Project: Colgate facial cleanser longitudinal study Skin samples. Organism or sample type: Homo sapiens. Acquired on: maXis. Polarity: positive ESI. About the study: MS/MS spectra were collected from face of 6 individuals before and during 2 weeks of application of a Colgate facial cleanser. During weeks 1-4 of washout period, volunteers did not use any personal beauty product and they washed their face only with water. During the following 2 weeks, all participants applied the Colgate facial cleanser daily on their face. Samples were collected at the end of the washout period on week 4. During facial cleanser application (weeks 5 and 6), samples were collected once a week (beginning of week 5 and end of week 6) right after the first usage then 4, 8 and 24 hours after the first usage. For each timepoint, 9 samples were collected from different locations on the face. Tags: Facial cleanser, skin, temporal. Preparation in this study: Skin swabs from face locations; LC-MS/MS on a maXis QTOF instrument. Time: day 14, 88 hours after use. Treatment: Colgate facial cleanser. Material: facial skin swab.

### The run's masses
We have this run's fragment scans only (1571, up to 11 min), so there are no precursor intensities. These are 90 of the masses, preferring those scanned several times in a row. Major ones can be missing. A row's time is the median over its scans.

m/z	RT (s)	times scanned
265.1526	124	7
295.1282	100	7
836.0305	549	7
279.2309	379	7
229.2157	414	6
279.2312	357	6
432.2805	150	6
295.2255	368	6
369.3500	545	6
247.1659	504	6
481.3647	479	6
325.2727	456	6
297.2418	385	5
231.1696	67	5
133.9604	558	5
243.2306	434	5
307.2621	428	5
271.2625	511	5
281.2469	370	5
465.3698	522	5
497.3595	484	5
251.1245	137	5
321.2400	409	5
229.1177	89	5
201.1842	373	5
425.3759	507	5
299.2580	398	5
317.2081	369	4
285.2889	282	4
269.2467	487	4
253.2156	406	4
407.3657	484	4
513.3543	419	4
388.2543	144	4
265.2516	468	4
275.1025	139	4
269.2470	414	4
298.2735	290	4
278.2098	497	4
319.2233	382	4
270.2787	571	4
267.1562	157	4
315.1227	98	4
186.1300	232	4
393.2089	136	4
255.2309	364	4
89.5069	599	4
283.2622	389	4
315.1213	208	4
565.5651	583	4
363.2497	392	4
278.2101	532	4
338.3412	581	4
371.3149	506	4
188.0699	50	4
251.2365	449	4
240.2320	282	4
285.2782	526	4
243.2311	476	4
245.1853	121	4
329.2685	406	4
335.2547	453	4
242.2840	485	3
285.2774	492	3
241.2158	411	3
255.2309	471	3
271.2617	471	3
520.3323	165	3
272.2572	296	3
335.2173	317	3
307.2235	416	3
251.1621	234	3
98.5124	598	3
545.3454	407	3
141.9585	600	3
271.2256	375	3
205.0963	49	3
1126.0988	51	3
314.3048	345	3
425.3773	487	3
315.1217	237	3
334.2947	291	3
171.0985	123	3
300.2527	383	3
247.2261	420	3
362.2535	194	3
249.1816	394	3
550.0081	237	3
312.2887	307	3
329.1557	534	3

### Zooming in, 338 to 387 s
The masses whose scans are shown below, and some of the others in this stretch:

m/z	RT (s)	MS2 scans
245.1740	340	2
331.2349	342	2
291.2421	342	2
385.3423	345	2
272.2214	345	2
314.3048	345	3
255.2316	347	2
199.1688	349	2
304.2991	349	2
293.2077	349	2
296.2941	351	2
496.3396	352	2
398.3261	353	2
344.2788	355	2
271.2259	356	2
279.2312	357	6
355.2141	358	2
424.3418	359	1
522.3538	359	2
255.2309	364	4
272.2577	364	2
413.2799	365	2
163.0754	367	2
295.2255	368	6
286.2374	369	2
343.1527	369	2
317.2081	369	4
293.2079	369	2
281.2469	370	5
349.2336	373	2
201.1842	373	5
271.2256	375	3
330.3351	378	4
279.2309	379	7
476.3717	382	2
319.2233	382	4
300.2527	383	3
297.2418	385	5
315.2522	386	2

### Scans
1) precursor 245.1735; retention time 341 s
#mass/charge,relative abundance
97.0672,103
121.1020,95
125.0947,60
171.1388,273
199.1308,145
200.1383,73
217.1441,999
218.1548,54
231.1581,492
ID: C13H25O4+; most likely C13H24O4 as [M+H]+. No structure assigned. Estimated probability 0.73.
Assigned peaks:
- m/z 121.1020 C9H13+
- m/z 125.0947 C8H13O+
- m/z 171.1388 C10H19O2+ (loss of C3H6O2)
- m/z 217.1441 C11H21O4+ (loss of C2H4)
- m/z 231.1581 C12H23O4+ (loss of CH2)

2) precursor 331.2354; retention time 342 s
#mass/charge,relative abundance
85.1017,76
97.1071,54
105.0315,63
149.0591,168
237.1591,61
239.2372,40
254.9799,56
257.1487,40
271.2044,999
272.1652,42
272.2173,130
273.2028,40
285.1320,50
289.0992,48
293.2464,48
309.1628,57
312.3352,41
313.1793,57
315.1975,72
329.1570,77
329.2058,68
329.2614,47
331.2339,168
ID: Fragments with one fitting formula: 85.1017 C6H13+. Tentative formulas, best first: C20H31N2O2+ 0.11. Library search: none.

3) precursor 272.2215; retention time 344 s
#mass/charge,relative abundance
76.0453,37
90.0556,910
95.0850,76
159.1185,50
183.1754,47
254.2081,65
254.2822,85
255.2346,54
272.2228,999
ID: C15H30NO3+; most likely C15H29NO3 as [M+H]+. No structure assigned. A better scan would help confirm this. Estimated probability 0.85.
Ranked candidates for C15H29NO3 [M+H]+:
- 8% N-Dodecanoyl-N-methylglycine, CCCCCCCCCCCC(=O)N(C)CC(=O)O
- 5% 2-(dodecanoylamino)propanoic acid, CCCCCCCCCCCC(=O)NC(C)C(=O)O
- 87% something else
Assigned peaks:
- m/z 90.0556 C3H8NO2+
- m/z 95.0850 C7H11+
- m/z 183.1754 C12H23O+ (loss of C3H7NO2)
- m/z 272.2228 precursor

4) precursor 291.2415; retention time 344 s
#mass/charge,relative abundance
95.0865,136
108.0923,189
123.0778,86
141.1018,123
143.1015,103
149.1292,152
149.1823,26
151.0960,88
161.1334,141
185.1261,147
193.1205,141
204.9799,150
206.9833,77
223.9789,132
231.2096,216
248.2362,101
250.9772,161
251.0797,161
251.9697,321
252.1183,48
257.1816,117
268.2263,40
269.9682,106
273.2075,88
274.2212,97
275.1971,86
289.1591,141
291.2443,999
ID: Composition C18H31N2O+; not identified further. A better scan would help confirm this.

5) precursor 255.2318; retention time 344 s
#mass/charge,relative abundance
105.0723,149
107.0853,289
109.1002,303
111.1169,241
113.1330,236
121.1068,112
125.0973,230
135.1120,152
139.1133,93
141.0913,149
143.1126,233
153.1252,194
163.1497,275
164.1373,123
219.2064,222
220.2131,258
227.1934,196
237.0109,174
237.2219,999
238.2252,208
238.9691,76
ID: C16H31O2+; most likely C16H30O2 as [M+H]+. No structure assigned.

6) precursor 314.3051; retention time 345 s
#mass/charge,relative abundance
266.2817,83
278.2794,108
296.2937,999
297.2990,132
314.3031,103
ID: Ion formula probably C19H40NO2+. A better scan would help confirm this. Estimated probability 0.90.
Assigned peaks:
- m/z 266.2817 C18H36N+ (loss of CH4O2)
- m/z 296.2937 C19H38NO+ (loss of H2O)
- m/z 314.3031 precursor

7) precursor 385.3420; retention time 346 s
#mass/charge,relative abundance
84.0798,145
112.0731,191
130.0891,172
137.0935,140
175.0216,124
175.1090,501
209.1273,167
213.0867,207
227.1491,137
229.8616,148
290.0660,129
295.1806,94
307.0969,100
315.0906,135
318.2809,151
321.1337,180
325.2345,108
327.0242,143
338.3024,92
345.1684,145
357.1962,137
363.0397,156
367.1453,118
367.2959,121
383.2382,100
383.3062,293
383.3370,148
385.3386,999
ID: Ion formula probably C22H45N2O3+. A better scan would help confirm this.

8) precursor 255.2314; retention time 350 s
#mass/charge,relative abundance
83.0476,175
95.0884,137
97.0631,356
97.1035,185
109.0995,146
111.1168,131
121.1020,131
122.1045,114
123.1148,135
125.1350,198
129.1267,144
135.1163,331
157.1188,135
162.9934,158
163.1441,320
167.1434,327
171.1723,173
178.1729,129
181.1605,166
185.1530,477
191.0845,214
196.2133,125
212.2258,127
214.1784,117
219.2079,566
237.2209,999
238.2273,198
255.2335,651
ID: Composition C16H31O2+; not identified further.

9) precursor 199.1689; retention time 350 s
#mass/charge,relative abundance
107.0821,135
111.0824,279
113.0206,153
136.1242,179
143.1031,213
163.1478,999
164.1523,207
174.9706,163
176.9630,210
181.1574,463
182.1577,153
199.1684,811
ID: Tentatively gamma-Dodecalactone, CCCCCCCCC1CCC(=O)O1 or a related isomer (C12H22O2, [M+H]+). A better scan would help confirm this. Estimated probability 0.68.
Assigned peaks:
- m/z 163.1478 C12H19+ (loss of 2 H2O)
- m/z 181.1574 C12H21O+ (loss of H2O)
- m/z 199.1684 precursor

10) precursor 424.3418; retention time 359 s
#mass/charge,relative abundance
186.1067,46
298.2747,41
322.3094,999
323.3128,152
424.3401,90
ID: Tentative formulas, best first: C25H46NO4+ 0.68. The first would be C25H45NO4 as [M+H]+. Assuming C25H46NO4+: fragment formulas: 322.3094 C21H40NO+, 298.2747 C18H36NO2+. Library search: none.

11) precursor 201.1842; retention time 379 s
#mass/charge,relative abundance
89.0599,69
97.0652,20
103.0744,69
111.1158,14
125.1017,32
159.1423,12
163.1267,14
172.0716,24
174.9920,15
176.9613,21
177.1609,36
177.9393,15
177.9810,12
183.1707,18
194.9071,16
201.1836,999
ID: Tentatively Dodecanoic acid, CCCCCCCCCCCC(=O)O or a related isomer (C12H24O2, [M+H]+).

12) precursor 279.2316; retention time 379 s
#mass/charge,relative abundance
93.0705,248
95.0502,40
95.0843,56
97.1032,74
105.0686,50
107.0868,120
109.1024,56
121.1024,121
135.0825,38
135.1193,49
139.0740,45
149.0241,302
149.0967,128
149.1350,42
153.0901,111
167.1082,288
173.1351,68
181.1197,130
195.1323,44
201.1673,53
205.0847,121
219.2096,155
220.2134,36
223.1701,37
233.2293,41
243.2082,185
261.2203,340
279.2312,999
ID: Composition C18H31O2+; not identified further. A better scan would help confirm this.

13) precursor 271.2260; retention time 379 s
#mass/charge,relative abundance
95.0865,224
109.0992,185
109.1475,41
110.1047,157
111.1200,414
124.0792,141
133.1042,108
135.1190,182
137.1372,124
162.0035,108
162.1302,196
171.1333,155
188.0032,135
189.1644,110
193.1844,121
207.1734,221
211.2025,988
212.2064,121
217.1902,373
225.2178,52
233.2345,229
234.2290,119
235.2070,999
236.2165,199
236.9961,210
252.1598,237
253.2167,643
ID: C16H31O3+; most likely C16H30O3 as [M+H]+. No structure assigned. Much of the strong signal is not assigned to this ion.

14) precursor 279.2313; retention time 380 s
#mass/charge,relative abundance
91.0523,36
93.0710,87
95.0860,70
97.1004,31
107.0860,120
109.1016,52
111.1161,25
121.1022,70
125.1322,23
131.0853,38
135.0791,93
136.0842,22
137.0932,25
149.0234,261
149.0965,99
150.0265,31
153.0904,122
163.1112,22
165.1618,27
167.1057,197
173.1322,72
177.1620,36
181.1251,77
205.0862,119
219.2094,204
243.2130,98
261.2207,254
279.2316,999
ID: Composition C18H31O2+; not identified further. Estimated probability 1.00. Class: Fatty Acyls.
Assigned peaks:
- m/z 93.0710 C7H9+
- m/z 95.0860 C7H11+
- m/z 97.1004 C7H13+
- m/z 107.0860 C8H11+
- m/z 109.1016 C8H13+
- m/z 111.1161 C8H15+
- m/z 121.1022 C9H13+
- m/z 125.1322 C9H17+
- m/z 131.0853 C10H11+
- m/z 135.0791 C9H11O+
- m/z 149.0965 C10H13O+
- m/z 153.0904 C9H13O2+
- m/z 163.1112 C11H15O+
- m/z 167.1057 C10H15O2+
- m/z 177.1620 C13H21+
- m/z 219.2094 C16H27+ (loss of C2H4O2)
- m/z 261.2207 C18H29O+ (loss of H2O)
- m/z 279.2316 precursor

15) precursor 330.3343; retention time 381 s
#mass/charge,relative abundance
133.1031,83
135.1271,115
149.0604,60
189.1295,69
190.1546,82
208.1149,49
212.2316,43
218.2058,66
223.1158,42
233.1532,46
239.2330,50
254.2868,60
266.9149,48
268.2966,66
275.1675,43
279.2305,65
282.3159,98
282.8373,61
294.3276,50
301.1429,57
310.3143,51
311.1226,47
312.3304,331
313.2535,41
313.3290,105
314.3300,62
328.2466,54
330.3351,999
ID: Ion formula probably C20H44NO2+. A better scan would help confirm this.

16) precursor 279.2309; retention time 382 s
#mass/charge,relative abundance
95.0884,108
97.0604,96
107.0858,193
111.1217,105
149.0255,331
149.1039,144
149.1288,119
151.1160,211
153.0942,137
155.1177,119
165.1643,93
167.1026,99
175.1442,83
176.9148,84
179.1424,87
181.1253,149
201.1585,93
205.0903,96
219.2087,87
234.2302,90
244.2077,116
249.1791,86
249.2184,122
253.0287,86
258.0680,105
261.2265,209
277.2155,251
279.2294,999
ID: Ion formula probably C18H31O2+.

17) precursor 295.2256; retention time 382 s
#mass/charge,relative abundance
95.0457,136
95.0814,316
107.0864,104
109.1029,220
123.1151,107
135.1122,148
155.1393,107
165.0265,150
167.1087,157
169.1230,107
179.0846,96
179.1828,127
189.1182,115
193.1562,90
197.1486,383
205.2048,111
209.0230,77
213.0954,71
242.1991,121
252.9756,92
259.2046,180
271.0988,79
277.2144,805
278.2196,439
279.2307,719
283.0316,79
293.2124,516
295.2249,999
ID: Composition C18H31O3+; not identified further.

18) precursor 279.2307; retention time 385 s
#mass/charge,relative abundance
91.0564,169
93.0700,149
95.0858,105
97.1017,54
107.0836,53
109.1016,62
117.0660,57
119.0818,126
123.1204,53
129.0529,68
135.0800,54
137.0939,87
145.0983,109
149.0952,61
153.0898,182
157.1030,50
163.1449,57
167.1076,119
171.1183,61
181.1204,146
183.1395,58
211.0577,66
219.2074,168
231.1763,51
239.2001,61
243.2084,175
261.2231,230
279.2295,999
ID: Composition C18H31O2+; not identified further.

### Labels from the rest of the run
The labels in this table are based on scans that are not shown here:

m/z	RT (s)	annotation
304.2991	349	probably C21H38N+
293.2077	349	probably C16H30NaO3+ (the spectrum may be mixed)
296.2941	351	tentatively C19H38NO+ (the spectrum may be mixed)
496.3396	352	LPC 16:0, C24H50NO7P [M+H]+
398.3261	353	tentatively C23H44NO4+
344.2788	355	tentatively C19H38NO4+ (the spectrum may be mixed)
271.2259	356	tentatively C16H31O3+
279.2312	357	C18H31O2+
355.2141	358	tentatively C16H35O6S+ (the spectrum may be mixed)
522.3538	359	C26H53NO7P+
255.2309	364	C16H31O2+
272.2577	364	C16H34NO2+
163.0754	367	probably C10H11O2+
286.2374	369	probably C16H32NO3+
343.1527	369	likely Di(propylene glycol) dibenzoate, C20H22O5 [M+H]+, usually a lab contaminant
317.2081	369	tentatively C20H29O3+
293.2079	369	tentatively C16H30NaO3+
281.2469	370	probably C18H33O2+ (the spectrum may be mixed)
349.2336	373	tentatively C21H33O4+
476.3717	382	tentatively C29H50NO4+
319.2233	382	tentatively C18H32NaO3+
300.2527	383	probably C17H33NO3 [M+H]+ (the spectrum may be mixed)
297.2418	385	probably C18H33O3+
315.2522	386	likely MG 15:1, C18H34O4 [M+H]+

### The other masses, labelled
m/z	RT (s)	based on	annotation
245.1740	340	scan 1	probably C13H24O4 [M+H]+
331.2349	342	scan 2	not assigned
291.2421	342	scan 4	probably C18H31N2O+
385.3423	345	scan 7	tentatively C22H45N2O3+
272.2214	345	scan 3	probably C15H29NO3 [M+H]+
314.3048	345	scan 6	tentatively C19H40NO2+
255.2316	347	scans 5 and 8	probably C16H30O2 [M+H]+
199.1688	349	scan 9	tentatively gamma-Dodecalactone or an isomer, C12H22O2 [M+H]+
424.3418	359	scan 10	not assigned
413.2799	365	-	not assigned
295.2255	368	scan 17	probably C18H31O3+
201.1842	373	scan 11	tentatively Dodecanoic acid or an isomer, C12H24O2 [M+H]+
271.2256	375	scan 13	probably C16H30O3 [M+H]+ (the spectrum may be mixed)
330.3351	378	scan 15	tentatively C20H44NO2+
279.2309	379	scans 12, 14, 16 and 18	probably C18H31O2+